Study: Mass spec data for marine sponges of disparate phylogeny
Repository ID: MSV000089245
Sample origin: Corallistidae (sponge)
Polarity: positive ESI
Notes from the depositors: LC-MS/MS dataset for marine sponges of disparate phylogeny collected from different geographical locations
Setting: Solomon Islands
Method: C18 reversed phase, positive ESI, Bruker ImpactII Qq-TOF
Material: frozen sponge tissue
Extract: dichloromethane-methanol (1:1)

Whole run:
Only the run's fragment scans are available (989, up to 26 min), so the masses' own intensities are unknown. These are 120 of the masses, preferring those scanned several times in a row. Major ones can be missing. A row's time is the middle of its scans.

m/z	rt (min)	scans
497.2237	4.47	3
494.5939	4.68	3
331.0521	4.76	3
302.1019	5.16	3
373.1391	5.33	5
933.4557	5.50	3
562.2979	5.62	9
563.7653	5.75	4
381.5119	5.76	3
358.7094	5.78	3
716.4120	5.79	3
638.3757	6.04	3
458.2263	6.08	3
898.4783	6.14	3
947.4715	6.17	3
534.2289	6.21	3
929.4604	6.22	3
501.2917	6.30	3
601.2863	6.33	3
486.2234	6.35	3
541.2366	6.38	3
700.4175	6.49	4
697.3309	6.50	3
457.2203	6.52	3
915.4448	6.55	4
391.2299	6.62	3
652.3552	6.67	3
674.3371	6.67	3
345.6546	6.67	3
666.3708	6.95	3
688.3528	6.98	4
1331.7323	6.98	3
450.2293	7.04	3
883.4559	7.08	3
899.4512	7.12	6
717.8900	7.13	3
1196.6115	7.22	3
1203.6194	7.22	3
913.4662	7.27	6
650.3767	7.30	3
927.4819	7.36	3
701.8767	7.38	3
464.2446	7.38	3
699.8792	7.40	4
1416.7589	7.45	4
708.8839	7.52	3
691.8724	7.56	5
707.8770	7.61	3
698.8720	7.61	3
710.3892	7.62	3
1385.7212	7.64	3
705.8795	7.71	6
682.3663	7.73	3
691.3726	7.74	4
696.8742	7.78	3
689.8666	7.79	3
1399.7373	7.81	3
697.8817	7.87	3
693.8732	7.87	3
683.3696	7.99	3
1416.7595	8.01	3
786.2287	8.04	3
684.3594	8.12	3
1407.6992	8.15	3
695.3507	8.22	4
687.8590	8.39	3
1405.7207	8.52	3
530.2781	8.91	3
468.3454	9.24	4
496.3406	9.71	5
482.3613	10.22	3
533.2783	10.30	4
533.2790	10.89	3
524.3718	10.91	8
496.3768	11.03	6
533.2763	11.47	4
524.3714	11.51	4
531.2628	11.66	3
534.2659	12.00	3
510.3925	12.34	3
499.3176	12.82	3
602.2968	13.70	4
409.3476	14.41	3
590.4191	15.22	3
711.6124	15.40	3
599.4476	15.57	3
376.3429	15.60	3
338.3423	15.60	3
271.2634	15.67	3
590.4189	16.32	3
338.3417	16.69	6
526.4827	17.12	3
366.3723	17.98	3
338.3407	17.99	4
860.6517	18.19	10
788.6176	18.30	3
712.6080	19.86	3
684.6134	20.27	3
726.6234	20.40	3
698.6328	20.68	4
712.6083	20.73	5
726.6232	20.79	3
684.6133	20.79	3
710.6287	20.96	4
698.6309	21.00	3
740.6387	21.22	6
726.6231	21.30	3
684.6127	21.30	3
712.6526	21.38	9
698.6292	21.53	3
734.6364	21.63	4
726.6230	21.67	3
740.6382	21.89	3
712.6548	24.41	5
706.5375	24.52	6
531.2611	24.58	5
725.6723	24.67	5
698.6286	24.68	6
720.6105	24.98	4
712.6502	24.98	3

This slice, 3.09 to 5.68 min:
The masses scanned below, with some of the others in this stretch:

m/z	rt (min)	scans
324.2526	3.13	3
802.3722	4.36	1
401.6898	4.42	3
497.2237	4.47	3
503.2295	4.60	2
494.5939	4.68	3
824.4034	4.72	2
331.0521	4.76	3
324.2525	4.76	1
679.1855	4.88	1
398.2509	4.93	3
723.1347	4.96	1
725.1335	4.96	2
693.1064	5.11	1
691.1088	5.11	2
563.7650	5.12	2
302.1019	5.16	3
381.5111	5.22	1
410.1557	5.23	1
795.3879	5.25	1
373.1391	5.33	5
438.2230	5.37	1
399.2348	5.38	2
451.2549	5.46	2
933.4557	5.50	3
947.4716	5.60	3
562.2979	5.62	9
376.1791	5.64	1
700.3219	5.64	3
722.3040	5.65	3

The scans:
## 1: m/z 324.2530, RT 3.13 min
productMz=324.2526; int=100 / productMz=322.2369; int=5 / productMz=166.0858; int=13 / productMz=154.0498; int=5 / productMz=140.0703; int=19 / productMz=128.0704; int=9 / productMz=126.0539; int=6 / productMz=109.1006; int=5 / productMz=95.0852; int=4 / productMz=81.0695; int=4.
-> Ion C19H34NO3+, likely [M+H]+ of C19H33NO3; structure open. (p = 0.99). Likely class: Pyrrolidines.
Fragment ions:
324.2526 precursor
166.0858 C9H12NO2+ (loss of C10H22O)
154.0498 C7H8NO3+ (loss of C12H26)
140.0703 C7H10NO2+ (loss of C12H24O)
128.0704 C6H10NO2+ (loss of C13H24O)
109.1006 C8H13+
95.0852 C7H11+
81.0695 C6H9+
Chance of each structure for C19H33NO3 [M+H]+:
Melophlin O, CCC(C)CCCCCCCCC(O)=C1C(=O)C(C)N(C)C1=O: 0.15
Melophlin N, CC(C)CCCCCCCCCC(O)=C1C(=O)C(C)N(C)C1=O: 0.12
Melophlin C, CCCCCCCC(C)CCCC(O)=C1C(=O)C(C)N(C)C1=O: 0.09
melophlin B, CCCCCCCCC(C)CCC(O)=C1C(=O)C(C)N(C)C1=O: 0.06
not listed: 0.58

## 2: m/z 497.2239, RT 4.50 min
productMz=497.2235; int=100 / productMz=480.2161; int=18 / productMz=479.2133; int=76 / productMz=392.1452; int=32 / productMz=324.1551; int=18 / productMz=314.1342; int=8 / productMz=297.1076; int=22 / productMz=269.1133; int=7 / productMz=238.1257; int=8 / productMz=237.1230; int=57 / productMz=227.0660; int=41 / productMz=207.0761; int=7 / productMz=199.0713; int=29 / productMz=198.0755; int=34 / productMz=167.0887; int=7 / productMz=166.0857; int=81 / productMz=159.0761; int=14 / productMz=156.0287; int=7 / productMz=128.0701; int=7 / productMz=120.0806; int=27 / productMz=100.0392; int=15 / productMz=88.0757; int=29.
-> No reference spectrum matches. Candidate ion formulas, none certain: C22H33N4O9+, score 0.30. Precursor loses H2O to 479.2133. Low-mass fragments fit 159.0761 C6H11N2O3+, 120.0806 C8H10N+, 100.0392 C4H6NO2+, 88.0757 C4H10NO+. Commonly read as 120.0806 (phenylalanine immonium), though other structures fit.

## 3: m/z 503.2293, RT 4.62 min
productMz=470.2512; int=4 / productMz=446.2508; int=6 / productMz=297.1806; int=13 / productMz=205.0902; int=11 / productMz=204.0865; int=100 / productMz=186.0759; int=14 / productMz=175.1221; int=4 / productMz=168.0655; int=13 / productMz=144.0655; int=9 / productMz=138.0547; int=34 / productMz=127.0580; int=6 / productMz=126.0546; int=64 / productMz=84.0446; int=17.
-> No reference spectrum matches. Formula: undetermined. Low-mass fragments fit 144.0655 C6H10NO3+, 84.0446 C4H6NO+. Commonly read as 84.0446 (glutamate or glutamine fragment), though other structures fit.

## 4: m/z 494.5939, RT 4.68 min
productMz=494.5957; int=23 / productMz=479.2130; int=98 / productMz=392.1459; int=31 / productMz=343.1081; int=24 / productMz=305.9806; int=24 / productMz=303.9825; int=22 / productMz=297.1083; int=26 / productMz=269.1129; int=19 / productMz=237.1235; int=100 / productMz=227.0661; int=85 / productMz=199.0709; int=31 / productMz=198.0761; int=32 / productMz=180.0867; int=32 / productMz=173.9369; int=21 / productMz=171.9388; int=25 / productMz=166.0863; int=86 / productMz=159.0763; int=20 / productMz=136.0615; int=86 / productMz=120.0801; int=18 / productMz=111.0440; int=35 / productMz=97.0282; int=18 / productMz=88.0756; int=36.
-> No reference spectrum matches. Formula: undetermined. Low-mass fragments fit 159.0763 C6H11N2O3+, 88.0756 C4H10NO+.

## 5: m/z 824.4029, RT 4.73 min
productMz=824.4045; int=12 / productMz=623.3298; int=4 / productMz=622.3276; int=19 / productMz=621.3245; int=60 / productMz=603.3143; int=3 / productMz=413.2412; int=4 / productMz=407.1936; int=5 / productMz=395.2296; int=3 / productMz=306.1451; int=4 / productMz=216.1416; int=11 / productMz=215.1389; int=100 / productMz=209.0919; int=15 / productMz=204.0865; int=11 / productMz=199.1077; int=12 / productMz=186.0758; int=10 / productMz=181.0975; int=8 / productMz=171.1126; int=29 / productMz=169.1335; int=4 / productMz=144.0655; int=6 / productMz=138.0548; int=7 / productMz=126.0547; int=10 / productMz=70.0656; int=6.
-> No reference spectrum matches. Formula: undetermined. Precursor loses C8H13NO5 to 621.3245. Low-mass fragments fit 144.0655 C6H10NO3+, 70.0656 C4H8N+.

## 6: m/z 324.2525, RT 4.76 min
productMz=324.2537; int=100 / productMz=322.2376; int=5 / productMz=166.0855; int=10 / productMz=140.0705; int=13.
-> Tentative composition C19H34NO3+. (p = 0.76).
Fragment ions:
324.2537 precursor
166.0855 C9H12NO2+ (loss of C10H22O)
140.0705 C7H10NO2+ (loss of C12H24O)

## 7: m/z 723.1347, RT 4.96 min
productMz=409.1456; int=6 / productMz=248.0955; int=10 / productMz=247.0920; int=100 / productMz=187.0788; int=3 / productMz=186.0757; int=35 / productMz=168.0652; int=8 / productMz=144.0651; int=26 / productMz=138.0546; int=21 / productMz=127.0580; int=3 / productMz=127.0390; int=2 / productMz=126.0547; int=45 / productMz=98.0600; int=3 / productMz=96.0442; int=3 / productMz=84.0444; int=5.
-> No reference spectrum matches. Formula: undetermined. Low-mass fragments fit 144.0651 C6H10NO3+, 84.0444 C4H6NO+.

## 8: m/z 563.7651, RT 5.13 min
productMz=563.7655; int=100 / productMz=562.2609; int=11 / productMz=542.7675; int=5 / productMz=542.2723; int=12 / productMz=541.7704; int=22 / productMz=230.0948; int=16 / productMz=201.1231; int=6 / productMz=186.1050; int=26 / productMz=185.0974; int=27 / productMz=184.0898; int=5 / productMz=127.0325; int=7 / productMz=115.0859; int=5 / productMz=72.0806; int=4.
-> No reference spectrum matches. Formula: undetermined. Low-mass fragments fit 115.0859 C5H11N2O+, 72.0806 C4H10N+.

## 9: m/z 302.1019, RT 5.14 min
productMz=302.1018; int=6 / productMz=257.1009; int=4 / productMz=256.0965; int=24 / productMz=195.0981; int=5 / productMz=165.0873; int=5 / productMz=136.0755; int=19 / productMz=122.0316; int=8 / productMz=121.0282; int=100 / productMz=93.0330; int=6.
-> Ion C16H16NO5+, likely [M+H]+ of C16H15NO5; structure open. (p = 0.98).
Fragment ions:
302.1018 precursor
256.0965 C15H14NO3+ (loss of CH2O2)
136.0755 C8H10NO+ (loss of C8H6O4)
121.0282 C7H5O2+ (loss of C9H11NO3)
93.0330 C6H5O+
Chance of each structure for C16H15NO5 [M+H]+:
O=C(NC(Cc1ccc(O)cc1)C(=O)O)c1cccc(O)c1: 0.46
O=C(NC(Cc1ccc(O)cc1)C(=O)O)c1ccc(O)cc1: 0.19
not listed: 0.35

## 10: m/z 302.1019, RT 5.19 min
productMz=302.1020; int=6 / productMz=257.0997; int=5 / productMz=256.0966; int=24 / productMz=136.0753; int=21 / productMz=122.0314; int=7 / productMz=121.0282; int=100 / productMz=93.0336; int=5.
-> Ion C16H16NO5+, likely [M+H]+ of C16H15NO5; structure open. (p = 0.99).
Fragment ions:
302.1020 precursor
256.0966 C15H14NO3+ (loss of CH2O2)
136.0753 C8H10NO+ (loss of C8H6O4)
121.0282 C7H5O2+ (loss of C9H11NO3)
93.0336 C6H5O+
Chance of each structure for C16H15NO5 [M+H]+:
O=C(NC(Cc1ccc(O)cc1)C(=O)O)c1cccc(O)c1: 0.46
O=C(NC(Cc1ccc(O)cc1)C(=O)O)c1ccc(O)cc1: 0.19
not listed: 0.35

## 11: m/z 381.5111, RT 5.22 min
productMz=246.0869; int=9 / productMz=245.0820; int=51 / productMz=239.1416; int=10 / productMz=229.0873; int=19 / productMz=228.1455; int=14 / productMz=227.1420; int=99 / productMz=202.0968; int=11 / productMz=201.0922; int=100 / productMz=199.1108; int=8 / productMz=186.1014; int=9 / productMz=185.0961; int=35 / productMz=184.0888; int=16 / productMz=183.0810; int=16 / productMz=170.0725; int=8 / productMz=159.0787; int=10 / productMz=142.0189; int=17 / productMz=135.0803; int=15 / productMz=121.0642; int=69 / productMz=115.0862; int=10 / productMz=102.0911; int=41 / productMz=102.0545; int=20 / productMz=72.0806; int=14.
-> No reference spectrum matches. Formula: undetermined. Low-mass fragments fit 115.0862 C5H11N2O+, 102.0545 C4H8NO2+, 72.0806 C4H10N+.

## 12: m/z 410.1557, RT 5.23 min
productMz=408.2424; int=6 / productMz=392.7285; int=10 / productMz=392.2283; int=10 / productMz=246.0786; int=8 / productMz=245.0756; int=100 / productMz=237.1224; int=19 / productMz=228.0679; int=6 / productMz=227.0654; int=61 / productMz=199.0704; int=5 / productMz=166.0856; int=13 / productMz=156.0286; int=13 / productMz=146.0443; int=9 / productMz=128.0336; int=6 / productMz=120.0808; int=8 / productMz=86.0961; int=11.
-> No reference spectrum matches. Candidate ion formulas, none certain: C18H24N3O8+, score 0.47. Low-mass fragments fit 120.0808 C8H10N+, 86.0961 C5H12N+.

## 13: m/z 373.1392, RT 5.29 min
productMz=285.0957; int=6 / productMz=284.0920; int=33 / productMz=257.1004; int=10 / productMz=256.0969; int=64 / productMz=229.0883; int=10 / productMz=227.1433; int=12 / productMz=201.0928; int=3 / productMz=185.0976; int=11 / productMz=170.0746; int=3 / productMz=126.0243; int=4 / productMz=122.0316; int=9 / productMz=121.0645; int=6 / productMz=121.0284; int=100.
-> Ion C19H21N2O6+, likely [M+H]+ of C19H20N2O6; structure open. (p = 0.99).
Fragment ions:
284.0920 C16H14NO4+ (loss of C3H7NO2)
256.0969 C15H14NO3+ (loss of C4H7NO3)
227.1433 C16H19O+ (loss of C3H2N2O5)
185.0976 C13H13O+ (loss of C6H8N2O5)
121.0645 C8H9O+
121.0284 C7H5O2+
Chance of each structure for C19H20N2O6 [M+H]+:
CC(NC(=O)C(Cc1ccc(O)cc1)NC(=O)c1cccc(O)c1)C(=O)O (in silico): 0.16
not listed: 0.84

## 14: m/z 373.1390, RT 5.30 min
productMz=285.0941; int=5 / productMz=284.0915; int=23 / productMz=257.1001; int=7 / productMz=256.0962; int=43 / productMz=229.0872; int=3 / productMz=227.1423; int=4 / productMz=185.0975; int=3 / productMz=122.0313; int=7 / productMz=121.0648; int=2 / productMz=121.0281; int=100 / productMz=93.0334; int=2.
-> Ion C19H21N2O6+, likely [M+H]+ of C19H20N2O6; structure open. (p = 0.99).
Fragment ions:
284.0915 C16H14NO4+ (loss of C3H7NO2)
256.0962 C15H14NO3+ (loss of C4H7NO3)
121.0281 C7H5O2+
Chance of each structure for C19H20N2O6 [M+H]+:
CC(NC(=O)C(Cc1ccc(O)cc1)NC(=O)c1cccc(O)c1)C(=O)O (in silico): 0.16
not listed: 0.84

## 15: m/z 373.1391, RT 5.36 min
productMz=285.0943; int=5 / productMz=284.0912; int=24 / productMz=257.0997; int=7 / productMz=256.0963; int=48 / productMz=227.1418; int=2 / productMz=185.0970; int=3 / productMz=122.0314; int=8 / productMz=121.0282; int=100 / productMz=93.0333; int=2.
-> Ion C19H21N2O6+, likely [M+H]+ of C19H20N2O6; structure open. (p = 0.99).
Fragment ions:
284.0912 C16H14NO4+ (loss of C3H7NO2)
256.0963 C15H14NO3+ (loss of C4H7NO3)
121.0282 C7H5O2+
Chance of each structure for C19H20N2O6 [M+H]+:
CC(NC(=O)C(Cc1ccc(O)cc1)NC(=O)c1cccc(O)c1)C(=O)O (in silico): 0.16
not listed: 0.84

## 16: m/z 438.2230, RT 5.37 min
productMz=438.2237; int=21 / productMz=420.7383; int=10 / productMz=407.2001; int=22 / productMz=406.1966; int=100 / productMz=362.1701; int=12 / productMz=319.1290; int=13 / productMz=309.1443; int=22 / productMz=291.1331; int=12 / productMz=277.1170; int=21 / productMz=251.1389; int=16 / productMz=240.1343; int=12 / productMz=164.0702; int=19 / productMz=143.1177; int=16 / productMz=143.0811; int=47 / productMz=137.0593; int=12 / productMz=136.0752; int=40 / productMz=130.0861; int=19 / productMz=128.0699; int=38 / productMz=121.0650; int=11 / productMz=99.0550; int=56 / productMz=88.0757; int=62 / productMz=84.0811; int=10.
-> Ion C21H32N3O7+, likely [M+H]+ of C21H31N3O7; structure open. (p = 0.74).
Fragment ions:
438.2237 precursor
406.1966 C20H28N3O6+ (loss of CH4O)
362.1701 C18H24N3O5+ (loss of C3H8O2)
319.1290 C16H19N2O5+ (loss of C5H13NO2)
309.1443 C15H21N2O5+ (loss of C6H11NO2)
291.1331 C15H19N2O4+ (loss of C6H13NO3)
277.1170 C14H17N2O4+ (loss of C7H15NO3)
251.1389 C13H19N2O3+ (loss of C8H13NO4)
240.1343 C11H18N3O3+ (loss of C10H14O4)
164.0702 C9H10NO2+
143.1177 C7H15N2O+
143.0811 C6H11N2O2+
137.0593 C8H9O2+
136.0752 C8H10NO+
130.0861 C6H12NO2+
128.0699 C6H10NO2+
121.0650 C8H9O+
99.0550 C4H7N2O+
88.0757 C4H10NO+
84.0811 C5H10N+
Chance of each structure for C21H31N3O7 [M+H]+:
CNC(C(=O)NC(C(=O)N1CCCCC1C(=O)O)C(OC)c1ccc(O)cc1)C(C)O: 0.29
not listed: 0.71

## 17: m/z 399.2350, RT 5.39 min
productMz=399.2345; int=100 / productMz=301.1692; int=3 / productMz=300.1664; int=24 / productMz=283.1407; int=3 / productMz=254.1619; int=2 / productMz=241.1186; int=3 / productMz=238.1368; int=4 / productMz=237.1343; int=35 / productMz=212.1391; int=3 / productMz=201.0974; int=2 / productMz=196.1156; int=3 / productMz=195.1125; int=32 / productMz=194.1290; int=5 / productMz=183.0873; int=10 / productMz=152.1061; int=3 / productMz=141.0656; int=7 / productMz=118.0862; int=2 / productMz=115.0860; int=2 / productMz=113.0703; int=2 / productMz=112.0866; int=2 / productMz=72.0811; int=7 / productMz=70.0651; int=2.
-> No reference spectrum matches. Formula: undetermined. Low-mass fragments fit 141.0656 C6H9N2O2+, 118.0862 C5H12NO2+, 115.0860 C5H11N2O+, 112.0866 C5H10N3+, 72.0811 C4H10N+, 70.0651 C4H8N+.

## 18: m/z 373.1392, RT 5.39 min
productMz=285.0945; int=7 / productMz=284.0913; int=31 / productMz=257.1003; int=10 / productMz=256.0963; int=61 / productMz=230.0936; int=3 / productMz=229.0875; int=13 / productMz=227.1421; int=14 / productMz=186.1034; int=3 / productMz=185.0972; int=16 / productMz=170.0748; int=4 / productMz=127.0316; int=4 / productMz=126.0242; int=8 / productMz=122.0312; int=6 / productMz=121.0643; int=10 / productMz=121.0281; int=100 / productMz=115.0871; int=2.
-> Ion C19H21N2O6+, likely [M+H]+ of C19H20N2O6; structure open. (p = 0.99).
Fragment ions:
284.0913 C16H14NO4+ (loss of C3H7NO2)
256.0963 C15H14NO3+ (loss of C4H7NO3)
229.0875 C14H13O3+ (loss of C5H8N2O3)
227.1421 C16H19O+ (loss of C3H2N2O5)
185.0972 C13H13O+ (loss of C6H8N2O5)
121.0643 C8H9O+
121.0281 C7H5O2+
Chance of each structure for C19H20N2O6 [M+H]+:
CC(NC(=O)C(Cc1ccc(O)cc1)NC(=O)c1cccc(O)c1)C(=O)O (in silico): 0.16
not listed: 0.84

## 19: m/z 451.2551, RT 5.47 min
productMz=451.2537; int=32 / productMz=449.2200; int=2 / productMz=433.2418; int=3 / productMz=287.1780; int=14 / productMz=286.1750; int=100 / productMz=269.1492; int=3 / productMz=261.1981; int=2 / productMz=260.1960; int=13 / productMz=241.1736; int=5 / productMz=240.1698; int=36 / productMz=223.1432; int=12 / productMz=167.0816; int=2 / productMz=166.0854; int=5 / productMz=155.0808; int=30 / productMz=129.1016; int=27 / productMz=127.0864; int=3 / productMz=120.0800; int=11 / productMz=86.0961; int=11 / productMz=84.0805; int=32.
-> Ion C22H35N4O6+, likely [M+H]+ of C22H34N4O6; structure open. (p = 0.96).
Fragment ions:
451.2537 precursor
286.1750 C13H24N3O4+ (loss of C9H11NO2)
260.1960 C12H26N3O3+ (loss of C10H9NO3)
240.1698 C12H22N3O2+
223.1432 C12H19N2O2+
155.0808 C7H11N2O2+
129.1016 C6H13N2O+
120.0800 C8H10N+
86.0961 C5H12N+
84.0805 C5H10N+

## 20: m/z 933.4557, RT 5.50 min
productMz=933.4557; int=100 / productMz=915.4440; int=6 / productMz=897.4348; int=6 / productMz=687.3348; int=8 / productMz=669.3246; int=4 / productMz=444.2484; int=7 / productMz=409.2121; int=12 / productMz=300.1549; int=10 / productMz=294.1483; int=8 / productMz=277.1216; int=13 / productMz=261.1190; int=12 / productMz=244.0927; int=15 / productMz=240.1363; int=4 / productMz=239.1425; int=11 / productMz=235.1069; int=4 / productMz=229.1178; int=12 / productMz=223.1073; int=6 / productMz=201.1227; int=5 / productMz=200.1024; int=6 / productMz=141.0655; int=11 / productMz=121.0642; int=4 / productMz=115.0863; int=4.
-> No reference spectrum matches. Formula: undetermined. Precursor loses H2O to 915.4440, 2 H2O to 897.4348. Low-mass fragments fit 141.0655 C6H9N2O2+, 115.0863 C5H11N2O+.

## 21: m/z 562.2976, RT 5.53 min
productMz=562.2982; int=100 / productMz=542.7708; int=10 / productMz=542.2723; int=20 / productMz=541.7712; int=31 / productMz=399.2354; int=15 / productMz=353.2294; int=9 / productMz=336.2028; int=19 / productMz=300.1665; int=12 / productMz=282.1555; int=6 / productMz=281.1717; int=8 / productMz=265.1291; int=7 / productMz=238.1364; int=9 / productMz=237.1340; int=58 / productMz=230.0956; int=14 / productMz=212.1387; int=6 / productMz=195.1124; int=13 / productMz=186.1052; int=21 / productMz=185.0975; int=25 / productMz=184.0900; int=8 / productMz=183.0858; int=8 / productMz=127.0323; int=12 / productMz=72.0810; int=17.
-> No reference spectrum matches. Formula: undetermined. Low-mass fragments fit 72.0810 C4H10N+.

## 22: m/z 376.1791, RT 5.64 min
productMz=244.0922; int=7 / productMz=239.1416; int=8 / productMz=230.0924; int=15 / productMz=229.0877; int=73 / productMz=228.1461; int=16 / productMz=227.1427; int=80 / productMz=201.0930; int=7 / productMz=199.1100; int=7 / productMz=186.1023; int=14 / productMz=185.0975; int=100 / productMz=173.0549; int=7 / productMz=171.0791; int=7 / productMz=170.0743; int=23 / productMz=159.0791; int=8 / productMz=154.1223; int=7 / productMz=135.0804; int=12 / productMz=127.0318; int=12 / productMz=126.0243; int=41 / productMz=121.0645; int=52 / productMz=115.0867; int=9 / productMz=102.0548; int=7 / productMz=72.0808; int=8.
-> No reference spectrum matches. Candidate ion formulas, none certain: C20H27ClN3O2+, score 0.17. Low-mass fragments fit 173.0549 C6H9N2O4+, 115.0867 C5H11N2O+, 102.0548 C4H8NO2+, 72.0808 C4H10N+.

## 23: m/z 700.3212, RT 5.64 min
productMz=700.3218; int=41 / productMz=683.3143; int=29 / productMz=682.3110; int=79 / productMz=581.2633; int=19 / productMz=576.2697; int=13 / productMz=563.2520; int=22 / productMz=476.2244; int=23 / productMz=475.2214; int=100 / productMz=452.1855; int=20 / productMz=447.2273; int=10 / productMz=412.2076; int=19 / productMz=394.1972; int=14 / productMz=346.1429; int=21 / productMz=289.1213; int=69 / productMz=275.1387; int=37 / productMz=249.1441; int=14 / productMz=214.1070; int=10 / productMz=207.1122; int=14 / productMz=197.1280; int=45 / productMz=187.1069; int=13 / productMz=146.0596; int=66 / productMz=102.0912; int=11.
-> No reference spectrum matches. Candidate ion formulas, none certain: C37H45F3N3O7+, score 0.88. If right, neutral C37H44F3N3O7, [M+H]+. Assuming C37H45F3N3O7+: peaks explained: 682.3110 C37H43F3N3O6+, 214.1070 C10H16NO4+, 207.1122 C11H15N2O2+, 197.1280 C10H17N2O2+, 187.1069 C8H15N2O3+, 146.0596 C9H8NO+, 102.0912 C5H12NO+. Precursor loses H2O to 682.3110.

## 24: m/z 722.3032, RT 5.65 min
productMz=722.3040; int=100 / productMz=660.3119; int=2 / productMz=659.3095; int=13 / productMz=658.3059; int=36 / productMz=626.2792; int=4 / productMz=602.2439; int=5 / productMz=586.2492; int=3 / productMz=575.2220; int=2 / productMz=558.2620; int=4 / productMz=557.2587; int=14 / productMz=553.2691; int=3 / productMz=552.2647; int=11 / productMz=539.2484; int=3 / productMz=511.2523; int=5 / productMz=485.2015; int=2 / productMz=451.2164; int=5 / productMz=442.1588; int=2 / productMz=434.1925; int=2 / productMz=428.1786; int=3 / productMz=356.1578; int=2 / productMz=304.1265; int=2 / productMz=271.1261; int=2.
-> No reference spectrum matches. Candidate ion formulas, none certain: C35H48NO15+, score 0.29.

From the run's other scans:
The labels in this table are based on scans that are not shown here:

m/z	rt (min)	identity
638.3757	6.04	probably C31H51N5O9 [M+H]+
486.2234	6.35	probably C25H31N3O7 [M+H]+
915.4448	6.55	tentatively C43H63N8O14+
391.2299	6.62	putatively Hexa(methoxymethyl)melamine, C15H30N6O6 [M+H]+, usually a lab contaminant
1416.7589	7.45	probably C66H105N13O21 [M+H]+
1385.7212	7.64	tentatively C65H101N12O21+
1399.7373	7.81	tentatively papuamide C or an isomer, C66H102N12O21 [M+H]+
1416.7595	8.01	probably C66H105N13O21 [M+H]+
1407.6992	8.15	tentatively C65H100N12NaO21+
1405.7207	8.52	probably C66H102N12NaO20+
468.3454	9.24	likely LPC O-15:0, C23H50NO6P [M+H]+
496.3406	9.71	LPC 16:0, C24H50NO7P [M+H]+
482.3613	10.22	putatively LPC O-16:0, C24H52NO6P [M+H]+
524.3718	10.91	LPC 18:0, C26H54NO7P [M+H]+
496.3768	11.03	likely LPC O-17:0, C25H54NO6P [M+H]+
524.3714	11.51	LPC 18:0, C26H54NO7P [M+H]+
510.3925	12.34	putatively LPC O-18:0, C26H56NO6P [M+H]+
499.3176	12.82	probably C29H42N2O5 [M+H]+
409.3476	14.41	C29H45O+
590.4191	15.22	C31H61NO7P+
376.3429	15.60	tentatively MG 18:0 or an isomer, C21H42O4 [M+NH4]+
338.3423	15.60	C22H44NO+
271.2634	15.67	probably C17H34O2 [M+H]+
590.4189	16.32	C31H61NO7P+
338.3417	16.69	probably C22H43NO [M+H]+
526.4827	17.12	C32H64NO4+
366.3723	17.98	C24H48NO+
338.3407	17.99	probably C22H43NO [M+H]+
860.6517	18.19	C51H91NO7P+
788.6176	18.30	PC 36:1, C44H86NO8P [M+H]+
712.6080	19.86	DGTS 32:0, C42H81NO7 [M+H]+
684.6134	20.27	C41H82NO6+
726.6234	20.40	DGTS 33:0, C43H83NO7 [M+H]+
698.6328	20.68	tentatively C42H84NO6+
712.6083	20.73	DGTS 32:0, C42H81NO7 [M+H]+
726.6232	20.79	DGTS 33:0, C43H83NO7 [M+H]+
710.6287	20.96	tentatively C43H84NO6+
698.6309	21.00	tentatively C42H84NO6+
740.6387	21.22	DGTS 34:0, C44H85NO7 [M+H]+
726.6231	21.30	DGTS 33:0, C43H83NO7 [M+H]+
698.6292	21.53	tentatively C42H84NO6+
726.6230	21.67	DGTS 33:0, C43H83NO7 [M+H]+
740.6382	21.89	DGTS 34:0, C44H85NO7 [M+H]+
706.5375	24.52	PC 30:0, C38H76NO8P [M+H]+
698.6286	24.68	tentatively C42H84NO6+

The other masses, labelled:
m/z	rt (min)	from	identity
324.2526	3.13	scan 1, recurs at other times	probably C19H33NO3 [M+H]+ (perhaps background, or a peak's tail)
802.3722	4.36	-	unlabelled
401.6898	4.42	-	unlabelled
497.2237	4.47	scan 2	unlabelled
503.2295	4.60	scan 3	unlabelled
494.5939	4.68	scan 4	unlabelled
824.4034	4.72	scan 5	unlabelled
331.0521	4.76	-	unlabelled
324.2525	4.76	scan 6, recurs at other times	tentatively C19H34NO3+ (perhaps background, or a peak's tail)
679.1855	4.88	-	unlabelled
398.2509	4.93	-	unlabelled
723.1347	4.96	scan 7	unlabelled
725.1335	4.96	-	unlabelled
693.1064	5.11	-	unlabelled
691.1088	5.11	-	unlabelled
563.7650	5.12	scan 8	unlabelled
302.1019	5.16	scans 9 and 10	probably C16H15NO5 [M+H]+
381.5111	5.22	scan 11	unlabelled
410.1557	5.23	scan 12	unlabelled
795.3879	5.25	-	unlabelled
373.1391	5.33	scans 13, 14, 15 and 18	probably C19H20N2O6 [M+H]+
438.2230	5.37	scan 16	probably C21H31N3O7 [M+H]+
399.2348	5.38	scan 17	unlabelled
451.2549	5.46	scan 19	probably C22H34N4O6 [M+H]+
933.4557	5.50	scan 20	unlabelled
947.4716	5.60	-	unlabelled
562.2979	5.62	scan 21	unlabelled
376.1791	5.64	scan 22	unlabelled
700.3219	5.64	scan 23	unlabelled
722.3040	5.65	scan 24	unlabelled
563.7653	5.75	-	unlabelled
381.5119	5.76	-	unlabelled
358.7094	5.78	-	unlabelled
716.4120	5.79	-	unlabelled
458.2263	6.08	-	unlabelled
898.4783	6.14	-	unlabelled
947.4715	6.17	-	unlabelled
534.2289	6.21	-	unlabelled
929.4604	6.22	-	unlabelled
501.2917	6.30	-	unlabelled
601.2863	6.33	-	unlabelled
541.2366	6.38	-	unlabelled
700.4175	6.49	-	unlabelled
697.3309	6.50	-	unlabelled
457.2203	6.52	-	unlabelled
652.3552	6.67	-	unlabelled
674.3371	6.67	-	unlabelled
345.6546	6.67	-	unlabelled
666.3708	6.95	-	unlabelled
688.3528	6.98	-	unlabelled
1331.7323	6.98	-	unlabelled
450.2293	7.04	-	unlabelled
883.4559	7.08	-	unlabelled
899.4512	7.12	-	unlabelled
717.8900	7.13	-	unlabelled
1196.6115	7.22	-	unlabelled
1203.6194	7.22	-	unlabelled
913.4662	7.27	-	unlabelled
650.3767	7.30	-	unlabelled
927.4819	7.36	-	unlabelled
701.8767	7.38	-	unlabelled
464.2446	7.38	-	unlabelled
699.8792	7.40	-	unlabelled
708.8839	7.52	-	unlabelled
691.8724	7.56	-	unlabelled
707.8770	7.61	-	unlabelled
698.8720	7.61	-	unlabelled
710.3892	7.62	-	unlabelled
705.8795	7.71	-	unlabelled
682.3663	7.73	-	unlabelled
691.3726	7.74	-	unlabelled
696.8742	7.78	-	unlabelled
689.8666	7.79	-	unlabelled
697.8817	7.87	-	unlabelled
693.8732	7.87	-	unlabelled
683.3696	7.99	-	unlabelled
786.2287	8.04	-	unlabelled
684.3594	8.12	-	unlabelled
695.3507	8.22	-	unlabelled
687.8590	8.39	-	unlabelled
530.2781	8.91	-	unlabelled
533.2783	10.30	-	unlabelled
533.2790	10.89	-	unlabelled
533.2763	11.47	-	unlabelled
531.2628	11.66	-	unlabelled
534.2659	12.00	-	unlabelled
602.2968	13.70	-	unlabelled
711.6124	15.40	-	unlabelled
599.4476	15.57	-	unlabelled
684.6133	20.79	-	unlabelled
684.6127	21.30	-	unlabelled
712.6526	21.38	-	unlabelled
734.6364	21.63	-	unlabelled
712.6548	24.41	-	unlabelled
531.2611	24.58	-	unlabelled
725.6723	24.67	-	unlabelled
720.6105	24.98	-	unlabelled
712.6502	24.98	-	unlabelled